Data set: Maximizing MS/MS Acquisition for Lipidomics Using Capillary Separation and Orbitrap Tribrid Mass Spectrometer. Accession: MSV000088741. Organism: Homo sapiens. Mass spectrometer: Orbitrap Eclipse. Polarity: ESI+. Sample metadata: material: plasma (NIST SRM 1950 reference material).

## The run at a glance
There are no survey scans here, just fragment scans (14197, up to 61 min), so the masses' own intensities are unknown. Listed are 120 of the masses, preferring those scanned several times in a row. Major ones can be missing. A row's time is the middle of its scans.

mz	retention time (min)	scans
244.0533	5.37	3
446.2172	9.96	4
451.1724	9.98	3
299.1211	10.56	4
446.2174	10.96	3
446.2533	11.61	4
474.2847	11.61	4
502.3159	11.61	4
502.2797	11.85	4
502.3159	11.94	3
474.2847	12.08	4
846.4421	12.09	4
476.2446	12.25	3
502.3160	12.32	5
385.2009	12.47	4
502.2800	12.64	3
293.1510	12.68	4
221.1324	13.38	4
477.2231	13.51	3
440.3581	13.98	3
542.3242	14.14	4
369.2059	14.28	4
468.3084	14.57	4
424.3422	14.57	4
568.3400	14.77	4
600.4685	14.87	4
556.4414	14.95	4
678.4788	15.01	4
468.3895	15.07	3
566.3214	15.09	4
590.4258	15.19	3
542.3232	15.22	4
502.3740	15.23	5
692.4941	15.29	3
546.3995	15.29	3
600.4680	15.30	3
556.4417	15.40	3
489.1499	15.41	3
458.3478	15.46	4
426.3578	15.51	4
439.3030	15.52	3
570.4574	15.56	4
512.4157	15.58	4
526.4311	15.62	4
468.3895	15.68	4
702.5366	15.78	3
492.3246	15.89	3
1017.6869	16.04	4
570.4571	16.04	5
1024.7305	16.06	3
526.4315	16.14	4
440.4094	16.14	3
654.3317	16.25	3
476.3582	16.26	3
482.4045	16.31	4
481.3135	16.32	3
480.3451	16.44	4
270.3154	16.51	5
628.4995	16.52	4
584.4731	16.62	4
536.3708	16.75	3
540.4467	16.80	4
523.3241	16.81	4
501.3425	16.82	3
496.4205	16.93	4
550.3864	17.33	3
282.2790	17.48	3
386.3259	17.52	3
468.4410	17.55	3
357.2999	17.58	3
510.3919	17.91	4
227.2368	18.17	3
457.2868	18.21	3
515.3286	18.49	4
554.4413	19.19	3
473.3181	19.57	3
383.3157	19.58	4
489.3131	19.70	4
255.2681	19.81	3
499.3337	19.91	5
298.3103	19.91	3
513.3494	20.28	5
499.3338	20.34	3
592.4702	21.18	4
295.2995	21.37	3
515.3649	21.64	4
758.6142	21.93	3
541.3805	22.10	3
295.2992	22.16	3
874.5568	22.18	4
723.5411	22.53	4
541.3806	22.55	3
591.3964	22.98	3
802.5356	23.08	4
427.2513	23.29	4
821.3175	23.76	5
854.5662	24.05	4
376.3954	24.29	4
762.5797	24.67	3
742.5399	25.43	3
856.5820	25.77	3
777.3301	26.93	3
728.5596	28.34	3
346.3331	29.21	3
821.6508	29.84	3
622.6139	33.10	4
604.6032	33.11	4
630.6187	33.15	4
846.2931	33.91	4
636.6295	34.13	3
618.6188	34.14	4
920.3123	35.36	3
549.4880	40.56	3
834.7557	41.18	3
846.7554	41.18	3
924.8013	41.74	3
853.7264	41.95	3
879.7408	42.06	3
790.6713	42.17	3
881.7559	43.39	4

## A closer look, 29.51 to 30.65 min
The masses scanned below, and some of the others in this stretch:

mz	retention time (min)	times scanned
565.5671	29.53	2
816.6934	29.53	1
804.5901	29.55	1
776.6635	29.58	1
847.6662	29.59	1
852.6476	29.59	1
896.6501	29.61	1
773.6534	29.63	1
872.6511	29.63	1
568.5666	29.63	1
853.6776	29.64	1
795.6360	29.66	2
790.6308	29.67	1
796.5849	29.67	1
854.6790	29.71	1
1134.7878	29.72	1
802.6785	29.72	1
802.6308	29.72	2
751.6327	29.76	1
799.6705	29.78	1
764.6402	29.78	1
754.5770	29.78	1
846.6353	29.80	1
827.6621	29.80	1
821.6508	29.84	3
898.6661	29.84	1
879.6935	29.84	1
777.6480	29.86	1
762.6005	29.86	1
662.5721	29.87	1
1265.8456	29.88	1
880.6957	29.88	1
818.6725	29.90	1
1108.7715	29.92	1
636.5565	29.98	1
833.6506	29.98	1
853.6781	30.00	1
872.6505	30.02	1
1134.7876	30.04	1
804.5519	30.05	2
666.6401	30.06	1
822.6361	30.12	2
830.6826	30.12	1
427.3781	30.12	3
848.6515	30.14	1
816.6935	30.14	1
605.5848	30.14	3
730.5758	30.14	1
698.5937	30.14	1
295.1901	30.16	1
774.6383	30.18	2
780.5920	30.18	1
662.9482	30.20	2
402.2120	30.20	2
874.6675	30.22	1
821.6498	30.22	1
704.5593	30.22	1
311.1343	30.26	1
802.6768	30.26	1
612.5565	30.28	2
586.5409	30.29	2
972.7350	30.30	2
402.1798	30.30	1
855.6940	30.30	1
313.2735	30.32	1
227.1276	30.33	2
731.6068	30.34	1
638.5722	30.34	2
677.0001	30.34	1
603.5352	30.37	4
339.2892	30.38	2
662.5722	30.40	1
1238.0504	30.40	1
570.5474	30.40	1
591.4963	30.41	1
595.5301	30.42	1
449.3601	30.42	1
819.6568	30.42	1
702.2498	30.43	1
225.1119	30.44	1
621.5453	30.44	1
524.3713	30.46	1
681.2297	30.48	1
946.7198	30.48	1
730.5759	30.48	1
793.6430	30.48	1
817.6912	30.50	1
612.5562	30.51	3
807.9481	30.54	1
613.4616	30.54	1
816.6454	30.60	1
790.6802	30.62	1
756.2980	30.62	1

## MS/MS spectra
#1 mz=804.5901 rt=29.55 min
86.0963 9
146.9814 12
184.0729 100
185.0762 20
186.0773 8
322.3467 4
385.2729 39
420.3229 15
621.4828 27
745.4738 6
Likely formula C47H82NO7P ([M+H]+, ion C47H83NO7P+). Confidence 0.91. Class: Glycerophospholipids.
Peak formulas, by exact mass:
- 86.0963: C5H12N+
- 184.0729: C5H15NO4P+
- 322.3467: C22H44N+
- 385.2729: C25H37O3+
- 420.3229: C22H47NO4P+
- 621.4828: C34H70O7P+

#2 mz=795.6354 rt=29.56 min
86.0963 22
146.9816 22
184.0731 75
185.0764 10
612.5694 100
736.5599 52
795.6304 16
Likely formula C44H89N2O6P ([M+Na]+, ion C44H89N2NaO6P+). Confidence 0.91.
Peak formulas, by exact mass:
- 86.0963: C5H12N+
- 146.9816: C2H5NaO4P+
- 736.5599: C41H80NNaO6P+ (loss of C3H9N)
- 795.6304: C44H89N2NaO6P+ precursor

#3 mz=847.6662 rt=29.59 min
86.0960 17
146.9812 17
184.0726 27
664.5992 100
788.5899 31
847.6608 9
Likely formula C48H93N2O6P ([M+Na]+, ion C48H93N2NaO6P+). Confidence 0.92. Class: Sphingolipids.
Peak formulas, by exact mass:
- 86.0960: C5H12N+
- 146.9812: C2H5NaO4P+
- 788.5899: C45H84NNaO6P+ (loss of C3H9N)
- 847.6608: C48H93N2NaO6P+ precursor

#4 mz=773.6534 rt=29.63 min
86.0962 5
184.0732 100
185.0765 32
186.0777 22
Comes out with scan 2, and together they fit one molecule, C44H89N2O6P, as [M+Na]+ there and [M+H]+ here. Lipid SM 39:1;O2 (C44H89N2O6P, [M+H]+); chains and positions are not fixed. Confidence 0.94.
Peak formulas, by exact mass:
- 86.0962: C5H12N+
- 184.0732: C5H15NO4P+
- 186.0777: C11H10N2O+•

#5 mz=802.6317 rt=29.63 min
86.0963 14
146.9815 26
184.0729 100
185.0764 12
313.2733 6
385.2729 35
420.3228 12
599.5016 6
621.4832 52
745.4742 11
Ion formula C45H89NO8P+; adduct and structure open. Confidence 0.98. Class: Glycerophospholipids.
Peak formulas, by exact mass:
- 86.0963: C5H12N+
- 184.0729: C5H15NO4P+
- 313.2733: C19H37O3+
- 385.2729: C25H37O3+
- 420.3228: C22H47NO4P+
- 621.4832: C34H70O7P+

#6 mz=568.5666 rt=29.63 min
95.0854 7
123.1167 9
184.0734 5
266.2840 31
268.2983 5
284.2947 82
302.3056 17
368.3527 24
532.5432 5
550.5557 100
Lipid Cer 36:0;O2 (C36H73NO3, [M+H]+), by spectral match. Only the total of carbons and double bonds is known. Compound class: ceramide.
Peak formulas, by exact mass:
- 95.0854: C7H11+
- 123.1167: C9H15+
- 266.2840: C18H36N+
- 284.2947: C18H38NO+
- 302.3056: C18H40NO2+
- 532.5432: C36H70NO+ (loss of 2 H2O)
- 550.5557: C36H72NO2+ (loss of H2O)

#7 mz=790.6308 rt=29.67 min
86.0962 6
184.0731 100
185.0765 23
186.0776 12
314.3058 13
Fragments are those of a phosphatidylcholine. Mass fits PC 36:0, C44H88NO8P, as [M+H]+.
Peak formulas, by exact mass:
- 86.0962: C5H12N+
- 184.0731: C5H15NO4P+

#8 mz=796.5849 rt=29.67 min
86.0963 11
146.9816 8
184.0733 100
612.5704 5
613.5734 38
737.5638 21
Likely formula C45H82NO8P ([M+H]+, ion C45H83NO8P+). Confidence 0.96. Class: Glycerophospholipids.
Peak formulas, by exact mass:
- 86.0963: C5H12N+
- 184.0733: C5H15NO4P+
- 612.5704: C41H74NO2+
- 613.5734: C38H77O5+

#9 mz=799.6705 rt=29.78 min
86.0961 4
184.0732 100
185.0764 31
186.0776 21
Lipid: SM 41:2;O2 (C46H91N2O6P, [M+H]+).
Peak formulas, by exact mass:
- 86.0961: C5H12N+
- 184.0732: C5H15NO4P+

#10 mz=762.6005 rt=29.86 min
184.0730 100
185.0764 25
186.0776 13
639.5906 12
Likely formula C42H84NO8P ([M+H]+, ion C42H85NO8P+). Confidence 0.99. Class: Glycerophospholipids.
Peak formulas, by exact mass:
- 184.0730: C5H15NO4P+
- 639.5906: C40H79O5+

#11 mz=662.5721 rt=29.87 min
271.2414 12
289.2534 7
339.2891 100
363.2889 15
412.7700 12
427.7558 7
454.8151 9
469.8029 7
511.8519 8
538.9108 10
Likely formula C41H72O5 ([M+NH4]+, ion C41H76NO5+). Confidence 0.97. Class: Glycerolipids.
Peak formulas, by exact mass:
- 271.2414: C20H31+
- 339.2891: C21H39O3+
- 363.2889: C23H39O3+

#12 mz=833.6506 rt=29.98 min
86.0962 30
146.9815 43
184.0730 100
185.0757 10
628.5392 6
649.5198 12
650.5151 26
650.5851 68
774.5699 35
Ion formula C47H91N2NaO6P+; adduct and structure open. Confidence 0.99. Class: Sphingolipids.
Peak formulas, by exact mass:
- 86.0962: C5H12N+
- 146.9815: C2H5NaO4P+
- 649.5198: C39H72NO4P+•
- 650.5151: C38H71N2O4P+•

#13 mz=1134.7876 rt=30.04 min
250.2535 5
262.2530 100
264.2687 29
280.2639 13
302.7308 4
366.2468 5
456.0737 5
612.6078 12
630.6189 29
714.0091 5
Likely formula C60H111NO18 ([M+H]+, ion C60H112NO18+). Confidence 0.97. Class: Sphingolipids.
Structure candidates for C60H111NO18 [M+H]+, most likely first:
- CCCCCCCCCC=CCCC=CC(O)C(COC1OC(CO)C(OC2OC(CO)C(OC3OC(CO)C(O)C(O)C3O)C(O)C2O)C(O)C1O)NC(=O)CCCCCCCCCCCCCCCCCCCCCCC: 0.43
- iGb3Cer d18:1/24:1, CCCCCCCCC=CCCCCCCCCCCCCCC(=O)NC(COC1OC(CO)C(OC2OC(CO)C(O)C(OC3OC(CO)C(O)C(O)C3O)C2O)C(O)C1O)C(O)C=CCCCCCCCCCCCCC: 0.13
- not listed: 0.44
Peak formulas, by exact mass:
- 262.2530: C18H32N+
- 264.2687: C18H34N+
- 366.2468: C17H36NO7+
- 630.6189: C42H80NO2+

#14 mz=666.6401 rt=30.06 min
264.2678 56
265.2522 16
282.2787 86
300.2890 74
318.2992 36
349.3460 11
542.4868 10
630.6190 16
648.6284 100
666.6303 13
Likely formula C42H83NO4 ([M+H]+, ion C42H84NO4+). Confidence 0.99. Class: Sphingolipids.
Peak formulas, by exact mass:
- 264.2678: C18H34N+
- 265.2522: C18H33O+
- 282.2787: C18H36NO+
- 300.2890: C18H38NO2+
- 318.2992: C18H40NO3+
- 349.3460: C24H45O+
- 648.6284: C42H82NO3+ (loss of H2O)
- 666.6303: C42H84NO4+ precursor

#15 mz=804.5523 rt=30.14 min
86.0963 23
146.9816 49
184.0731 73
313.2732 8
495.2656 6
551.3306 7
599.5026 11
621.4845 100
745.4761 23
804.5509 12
Ion formula probably C44H80NNaO8P+. Confidence 0.62. Class: Glycerophospholipids.
Peak formulas, by exact mass:
- 86.0963: C5H12N+
- 146.9816: C2H5NaO4P+
- 313.2732: C19H37O3+
- 599.5026: C39H67O4+
- 745.4761: C41H71NaO8P+ (loss of C3H9N)
- 804.5509: C44H80NNaO8P+ precursor

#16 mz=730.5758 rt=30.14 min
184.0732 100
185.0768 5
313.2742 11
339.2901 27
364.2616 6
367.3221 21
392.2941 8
Ion formula C41H81NO7P+; adduct and structure open. Confidence 0.91. Class: Glycerophospholipids.
Peak formulas, by exact mass:
- 184.0732: C5H15NO4P+
- 339.2901: C24H37N+•
- 364.2616: C25H34NO+
- 367.3221: C26H41N+•
- 392.2941: C27H38NO+

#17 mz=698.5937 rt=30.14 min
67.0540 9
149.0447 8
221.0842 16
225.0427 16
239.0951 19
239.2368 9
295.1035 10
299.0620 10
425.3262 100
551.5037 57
Low-mass fragments fit 67.0540 C5H7+.

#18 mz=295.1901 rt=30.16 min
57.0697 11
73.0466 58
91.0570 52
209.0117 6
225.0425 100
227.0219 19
Likely siloxane background ion. Confidence 0.95.

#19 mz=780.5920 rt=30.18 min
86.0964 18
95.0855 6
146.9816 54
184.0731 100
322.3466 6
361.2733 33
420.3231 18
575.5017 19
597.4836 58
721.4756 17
Ion formula probably C45H83NO7P+.
Peak formulas, by exact mass:
- 86.0964: C5H12N+
- 95.0855: C7H11+
- 184.0731: C5H15NO4P+
- 322.3466: C22H44N+
- 361.2733: C23H37O3+
- 420.3231: C22H47NO4P+
- 575.5017: C37H67O4+
- 597.4836: C32H70O7P+

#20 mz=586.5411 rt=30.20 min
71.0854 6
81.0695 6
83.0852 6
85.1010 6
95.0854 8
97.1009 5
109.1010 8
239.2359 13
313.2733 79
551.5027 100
[M+NH4]+ of DG 16:0_16:0, C35H68O5 (rule-based lipid annotation). Branching and the place of the chain on the backbone are not determined.
Peak formulas, by exact mass:
- 71.0854: C5H11+
- 81.0695: C6H9+
- 83.0852: C6H11+
- 85.1010: C6H13+
- 95.0854: C7H11+
- 97.1009: C7H13+
- 109.1010: C8H13+
- 239.2359: C16H31O+
- 313.2733: C19H37O3+
- 551.5027: C35H67O4+ (loss of H2O + NH3)

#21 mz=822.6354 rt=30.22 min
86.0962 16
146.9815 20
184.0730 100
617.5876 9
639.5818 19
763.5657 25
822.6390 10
Likely the lipid PC O-40:5 (C48H88NO7P, [M+H]+). Confidence 0.72.
Peak formulas, by exact mass:
- 86.0962: C5H12N+
- 184.0730: C5H15NO4P+
- 639.5818: C40H80O3P+
- 822.6390: C48H89NO7P+ precursor

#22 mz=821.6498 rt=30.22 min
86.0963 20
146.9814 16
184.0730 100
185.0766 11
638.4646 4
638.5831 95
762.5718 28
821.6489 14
Ion formula C46H91N2NaO6P+; adduct and structure open. Confidence 0.97.
Peak formulas, by exact mass:
- 86.0963: C5H12N+
- 146.9814: C2H5NaO4P+
- 821.6489: C46H91N2NaO6P+ precursor

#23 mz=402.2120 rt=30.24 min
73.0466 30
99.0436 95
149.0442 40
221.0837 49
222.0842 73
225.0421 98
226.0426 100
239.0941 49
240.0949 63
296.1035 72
Likely siloxane background ion. A better scan would help confirm this. Confidence 0.93.

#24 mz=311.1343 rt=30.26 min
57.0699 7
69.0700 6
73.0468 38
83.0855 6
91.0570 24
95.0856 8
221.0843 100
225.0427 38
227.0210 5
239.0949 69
Likely siloxane background ion. Confidence 0.95.

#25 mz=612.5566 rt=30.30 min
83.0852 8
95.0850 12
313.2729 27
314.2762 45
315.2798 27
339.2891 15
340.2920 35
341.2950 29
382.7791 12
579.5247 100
diacylglycerol; DG 16:0_18:1; C37H70O5; [M+NH4]+.
Peak formulas, by exact mass:
- 83.0852: C6H11+
- 95.0850: C7H11+
- 313.2729: C19H37O3+
- 339.2891: C21H39O3+

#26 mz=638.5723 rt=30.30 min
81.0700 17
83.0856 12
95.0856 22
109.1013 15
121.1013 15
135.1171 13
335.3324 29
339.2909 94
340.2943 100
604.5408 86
Ion formula C39H76NO5+; adduct and structure open. Confidence 0.98. Class: Glycerolipids.
Peak formulas, by exact mass:
- 81.0700: C6H9+
- 83.0856: C6H11+
- 95.0856: C7H11+
- 109.1013: C8H13+
- 121.1013: C9H13+
- 135.1171: C10H15+
- 339.2909: C24H37N+•
- 604.5408: C39H72O4+•

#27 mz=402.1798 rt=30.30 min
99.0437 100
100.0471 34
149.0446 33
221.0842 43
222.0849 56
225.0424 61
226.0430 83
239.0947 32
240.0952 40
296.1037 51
Low-mass fragments fit 99.0437 C5H7O2+.

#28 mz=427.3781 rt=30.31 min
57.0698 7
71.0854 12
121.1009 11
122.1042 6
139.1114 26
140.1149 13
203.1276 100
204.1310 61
Likely formula C26H50O4 ([M+H]+, ion C26H51O4+). Confidence 0.99. Class: Fatty Acyls.
Peak formulas, by exact mass:
- 57.0698: C4H9+
- 71.0854: C5H11+
- 121.1009: C9H13+
- 139.1114: C9H15O+
- 203.1276: C10H19O4+

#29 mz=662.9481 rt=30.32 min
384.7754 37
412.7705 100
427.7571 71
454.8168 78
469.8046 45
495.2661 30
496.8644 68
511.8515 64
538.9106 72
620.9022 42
Likely inorganic or metal-containing ion. Confidence 0.80.

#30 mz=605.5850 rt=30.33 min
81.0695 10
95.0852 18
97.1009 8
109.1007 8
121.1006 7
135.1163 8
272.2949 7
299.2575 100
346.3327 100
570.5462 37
Precursor loses H2O + NH3 to 570.5462. Low-mass fragments fit 135.1163 C10H15+, 121.1006 C9H13+, 109.1007 C8H13+, 97.1009 C7H13+, 95.0852 C7H11+, 81.0695 C6H9+.

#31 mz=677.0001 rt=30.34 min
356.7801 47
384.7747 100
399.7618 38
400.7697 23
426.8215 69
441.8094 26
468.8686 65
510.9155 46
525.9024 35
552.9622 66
Likely inorganic or metal-containing ion. Confidence 0.80.

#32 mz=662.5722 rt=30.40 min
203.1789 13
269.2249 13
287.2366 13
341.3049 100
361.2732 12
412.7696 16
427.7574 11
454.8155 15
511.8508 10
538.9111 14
Ion formula probably C41H76NO5+.
Peak formulas, by exact mass:
- 203.1789: C15H23+
- 269.2249: C20H29+
- 287.2366: C20H31O+
- 341.3049: C21H41O3+
- 361.2732: C23H37O3+

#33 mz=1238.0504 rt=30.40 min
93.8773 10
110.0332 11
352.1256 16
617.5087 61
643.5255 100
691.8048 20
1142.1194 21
Ion formula probably C78H141O10+. Another ion of the same compound would help confirm this. Much of the strong signal is not assigned to this ion.

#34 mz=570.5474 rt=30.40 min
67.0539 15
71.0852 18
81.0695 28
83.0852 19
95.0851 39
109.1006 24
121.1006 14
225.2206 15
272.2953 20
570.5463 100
Low-mass fragments fit 121.1006 C9H13+, 109.1006 C8H13+, 95.0851 C7H11+, 83.0852 C6H11+, 81.0695 C6H9+, 71.0852 C5H11+, 67.0539 C5H7+. Tentative formulas, best first: C35H72NO4+, score 0.45.

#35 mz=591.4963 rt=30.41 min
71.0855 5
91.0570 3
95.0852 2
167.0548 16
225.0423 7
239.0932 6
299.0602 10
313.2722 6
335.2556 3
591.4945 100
Ion formula C35H68NaO5+; adduct and structure open. Another ion of the same compound would help confirm this.

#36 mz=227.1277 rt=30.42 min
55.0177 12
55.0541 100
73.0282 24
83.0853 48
Likely formula C12H18O4 ([M+H]+, ion C12H19O4+). Confidence 0.99.
Structure candidates for C12H18O4 [M+H]+, most likely first:
- 1,6-Bis(acryloyloxy)hexane, C=CC(=O)OCCCCCCOC(=O)C=C: 0.49
- (3-methyl-5-prop-2-enoyloxypentyl) prop-2-enoate, C=CC(=O)OCCC(C)CCOC(=O)C=C: 0.07
- 2-prop-2-enoyloxyhexyl prop-2-enoate, C=CC(=O)OCC(CCCC)OC(=O)C=C: 0.04
- 5-prop-2-enoyloxyhexyl prop-2-enoate, C=CC(=O)OCCCCC(C)OC(=O)C=C: 0.04
- not listed: 0.36
Peak formulas, by exact mass:
- 55.0177: C3H3O+
- 55.0541: C4H7+
- 73.0282: C3H5O2+
- 83.0853: C6H11+

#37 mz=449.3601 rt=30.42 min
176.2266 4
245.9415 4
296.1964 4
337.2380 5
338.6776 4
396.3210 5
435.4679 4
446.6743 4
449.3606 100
Ion formula C26H50NaO4+; adduct and structure open. Another ion of the same compound would help confirm this.

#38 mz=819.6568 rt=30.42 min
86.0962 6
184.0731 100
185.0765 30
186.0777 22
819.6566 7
Likely formula C45H88NO8P ([M+NH4]+, ion C45H92N2O8P+). Confidence 0.74.
Peak formulas, by exact mass:
- 86.0962: C5H12N+
- 184.0731: C5H15NO4P+
- 819.6566: C45H92N2O8P+ precursor

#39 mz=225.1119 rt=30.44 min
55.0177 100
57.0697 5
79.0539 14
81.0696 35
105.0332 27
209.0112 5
Likely formula C12H16O4 ([M+H]+, ion C12H17O4+). Confidence 0.93.
Structure candidates for C12H16O4 [M+H]+, most likely first:
- (2-prop-2-enoyloxycyclohexyl) prop-2-enoate, C=CC(=O)OC1CCCCC1OC(=O)C=C: 0.10
- (4-prop-2-enoyloxycyclohexyl) prop-2-enoate, C=CC(=O)OC1CCC(OC(=O)C=C)CC1: 0.08
- (3-prop-2-enoyloxycyclohexyl) prop-2-enoate, C=CC(=O)OC1CCCC(OC(=O)C=C)C1: 0.03
- not listed: 0.79
Peak formulas, by exact mass:
- 55.0177: C3H3O+
- 57.0697: C4H9+
- 79.0539: C6H7+
- 81.0696: C6H9+
- 105.0332: C7H5O+

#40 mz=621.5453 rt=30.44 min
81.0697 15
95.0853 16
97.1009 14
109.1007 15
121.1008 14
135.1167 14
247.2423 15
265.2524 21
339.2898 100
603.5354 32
Ion formula C39H73O5+; adduct and structure open. Confidence 1.00. Class: Glycerolipids.
Peak formulas, by exact mass:
- 81.0697: C6H9+
- 95.0853: C7H11+
- 97.1009: C7H13+
- 109.1007: C8H13+
- 121.1008: C9H13+
- 135.1167: C10H15+
- 247.2423: C18H31+
- 265.2524: C18H33O+

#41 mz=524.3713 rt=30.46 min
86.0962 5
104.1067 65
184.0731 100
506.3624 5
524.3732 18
LPC 18:0, C26H54NO7P, [M+H]+; lysophosphatidylcholine by its class-specific fragments. The spectrum gives chain length, not branching or attachment site.
Peak formulas, by exact mass:
- 86.0962: C5H12N+
- 104.1067: C5H14NO+
- 184.0731: C5H15NO4P+
- 524.3732: C26H55NO7P+ precursor

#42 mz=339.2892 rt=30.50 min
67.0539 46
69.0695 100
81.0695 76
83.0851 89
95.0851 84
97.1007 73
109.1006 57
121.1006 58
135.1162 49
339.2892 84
Ion formula C21H39O3+; adduct and structure open. Confidence 1.00. Class: Glycerolipids.
Peak formulas, by exact mass:
- 67.0539: C5H7+
- 69.0695: C5H9+
- 81.0695: C6H9+
- 83.0851: C6H11+
- 95.0851: C7H11+
- 97.1007: C7H13+
- 109.1006: C8H13+
- 121.1006: C9H13+
- 135.1162: C10H15+
- 339.2892: C21H39O3+ precursor

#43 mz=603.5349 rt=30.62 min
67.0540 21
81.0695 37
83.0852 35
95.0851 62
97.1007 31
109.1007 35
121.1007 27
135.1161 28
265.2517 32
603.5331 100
Likely formula C39H72O5 ([M+H-H2O]+, ion C39H71O4+). Confidence 0.93. Class: Glycerolipids.
Peak formulas, by exact mass:
- 67.0540: C5H7+
- 81.0695: C6H9+
- 83.0852: C6H11+
- 95.0851: C7H11+
- 97.1007: C7H13+
- 109.1007: C8H13+
- 121.1007: C9H13+
- 135.1161: C10H15+
- 265.2517: C18H33O+
- 603.5331: C39H71O4+ precursor

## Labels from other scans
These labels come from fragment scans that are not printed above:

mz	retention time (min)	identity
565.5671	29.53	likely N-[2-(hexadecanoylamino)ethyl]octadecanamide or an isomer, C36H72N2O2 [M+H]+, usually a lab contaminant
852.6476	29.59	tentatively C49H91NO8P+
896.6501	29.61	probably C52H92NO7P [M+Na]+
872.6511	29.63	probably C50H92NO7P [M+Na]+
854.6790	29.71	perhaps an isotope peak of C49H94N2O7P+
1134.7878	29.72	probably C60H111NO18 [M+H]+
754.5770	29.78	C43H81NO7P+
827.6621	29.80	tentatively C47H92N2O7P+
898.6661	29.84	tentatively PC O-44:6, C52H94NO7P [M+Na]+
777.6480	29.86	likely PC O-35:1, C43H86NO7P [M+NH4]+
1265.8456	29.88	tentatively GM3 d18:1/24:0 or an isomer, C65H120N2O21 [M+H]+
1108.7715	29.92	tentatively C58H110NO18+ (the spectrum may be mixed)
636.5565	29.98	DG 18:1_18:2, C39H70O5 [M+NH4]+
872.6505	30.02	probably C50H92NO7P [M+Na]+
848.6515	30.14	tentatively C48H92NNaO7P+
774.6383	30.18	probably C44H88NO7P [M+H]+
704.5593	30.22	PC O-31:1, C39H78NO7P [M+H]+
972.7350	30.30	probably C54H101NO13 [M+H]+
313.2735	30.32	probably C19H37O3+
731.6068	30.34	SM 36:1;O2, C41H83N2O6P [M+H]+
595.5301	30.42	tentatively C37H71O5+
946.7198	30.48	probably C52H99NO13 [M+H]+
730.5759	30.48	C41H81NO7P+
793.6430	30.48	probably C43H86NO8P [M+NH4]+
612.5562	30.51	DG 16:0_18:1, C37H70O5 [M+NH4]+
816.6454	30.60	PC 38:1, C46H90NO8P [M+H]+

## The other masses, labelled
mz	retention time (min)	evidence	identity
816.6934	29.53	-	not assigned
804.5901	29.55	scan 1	probably C47H82NO7P [M+H]+
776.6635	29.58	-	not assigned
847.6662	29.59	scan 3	probably C48H93N2O6P [M+Na]+
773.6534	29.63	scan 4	SM 39:1;O2, C44H89N2O6P [M+H]+
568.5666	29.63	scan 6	putatively Cer 36:0;O2, C36H73NO3 [M+H]+
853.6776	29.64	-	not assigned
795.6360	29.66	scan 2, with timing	probably [M+Na]+ of the molecule that gives 773.6534 (SM 39:1;O2)
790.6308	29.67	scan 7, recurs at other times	PC 36:0, C44H88NO8P [M+H]+ (perhaps background, or a peak's tail)
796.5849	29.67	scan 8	probably C45H82NO8P [M+H]+
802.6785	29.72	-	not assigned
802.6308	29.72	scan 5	C45H89NO8P+
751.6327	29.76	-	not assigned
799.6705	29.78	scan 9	SM 41:2;O2, C46H91N2O6P [M+H]+
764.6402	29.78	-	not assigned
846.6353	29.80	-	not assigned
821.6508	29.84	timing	probably [M+Na]+ of the molecule that gives 799.6705 (SM 41:2;O2)
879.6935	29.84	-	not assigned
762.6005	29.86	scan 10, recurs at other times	probably C42H84NO8P [M+H]+ (perhaps background, or a peak's tail)
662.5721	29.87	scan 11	probably C41H72O5 [M+NH4]+
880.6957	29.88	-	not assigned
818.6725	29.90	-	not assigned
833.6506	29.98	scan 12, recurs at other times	C47H91N2NaO6P+ (perhaps background, or a peak's tail)
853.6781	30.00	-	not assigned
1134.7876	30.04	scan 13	probably C60H111NO18 [M+H]+
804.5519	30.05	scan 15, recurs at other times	tentatively C44H80NNaO8P+ (perhaps background, or a peak's tail)
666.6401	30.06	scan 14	probably C42H83NO4 [M+H]+
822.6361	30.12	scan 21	likely PC O-40:5, C48H88NO7P [M+H]+
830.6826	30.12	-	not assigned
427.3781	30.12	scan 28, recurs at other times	probably C26H50O4 [M+H]+ (perhaps background, or a peak's tail)
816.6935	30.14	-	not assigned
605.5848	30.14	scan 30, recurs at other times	not assigned (perhaps background, or a peak's tail)
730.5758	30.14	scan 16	C41H81NO7P+
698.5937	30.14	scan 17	not assigned
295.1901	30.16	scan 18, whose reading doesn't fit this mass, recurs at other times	not assigned (perhaps background, or a peak's tail)
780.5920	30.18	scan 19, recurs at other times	tentatively C45H83NO7P+ (perhaps background, or a peak's tail)
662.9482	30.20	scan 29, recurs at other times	probably an inorganic or metal-containing ion (perhaps background, or a peak's tail)
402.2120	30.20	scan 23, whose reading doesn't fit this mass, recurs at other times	not assigned (perhaps background, or a peak's tail)
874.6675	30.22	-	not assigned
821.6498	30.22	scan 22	C46H91N2NaO6P+
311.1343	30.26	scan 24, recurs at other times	probably a siloxane background ion (perhaps background, or a peak's tail)
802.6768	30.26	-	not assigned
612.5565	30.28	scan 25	DG 16:0_18:1, C37H70O5 [M+NH4]+
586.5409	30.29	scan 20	DG 16:0_16:0, C35H68O5 [M+NH4]+
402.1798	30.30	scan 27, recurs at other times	not assigned (perhaps background, or a peak's tail)
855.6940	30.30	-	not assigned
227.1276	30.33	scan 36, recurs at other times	probably C12H18O4 [M+H]+ (perhaps background, or a peak's tail)
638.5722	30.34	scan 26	C39H76NO5+
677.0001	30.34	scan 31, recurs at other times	probably an inorganic or metal-containing ion (perhaps background, or a peak's tail)
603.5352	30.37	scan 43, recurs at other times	probably C39H72O5 [M+H-H2O]+ (perhaps background, or a peak's tail)
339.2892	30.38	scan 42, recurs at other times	C21H39O3+ (perhaps background, or a peak's tail)
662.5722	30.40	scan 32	tentatively C41H76NO5+
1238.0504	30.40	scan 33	tentatively C78H141O10+ (the spectrum may be mixed)
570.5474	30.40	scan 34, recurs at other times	not assigned (perhaps background, or a peak's tail)
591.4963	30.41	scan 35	probably C35H68NaO5+
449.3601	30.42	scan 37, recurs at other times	probably C26H50NaO4+ (perhaps background, or a peak's tail)
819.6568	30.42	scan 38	probably C45H88NO8P [M+NH4]+
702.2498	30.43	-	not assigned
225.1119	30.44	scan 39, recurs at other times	probably C12H16O4 [M+H]+ (perhaps background, or a peak's tail)
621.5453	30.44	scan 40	C39H73O5+
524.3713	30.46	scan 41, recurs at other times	LPC 18:0, C26H54NO7P [M+H]+ (perhaps background, or a peak's tail)
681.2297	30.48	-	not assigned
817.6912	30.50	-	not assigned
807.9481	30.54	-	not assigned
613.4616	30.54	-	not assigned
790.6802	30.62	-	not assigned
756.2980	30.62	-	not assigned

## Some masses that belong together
- At 29.63 min, 2 masses probably come from one molecule, SM 39:1;O2 (C44H89N2O6P): 773.6534 [M+H]+ and 795.6360 [M+Na]+.
- At 29.78 min, 2 masses probably come from one molecule, SM 41:2;O2 (C46H91N2O6P): 799.6705 [M+H]+ and 821.6508 [M+Na]+.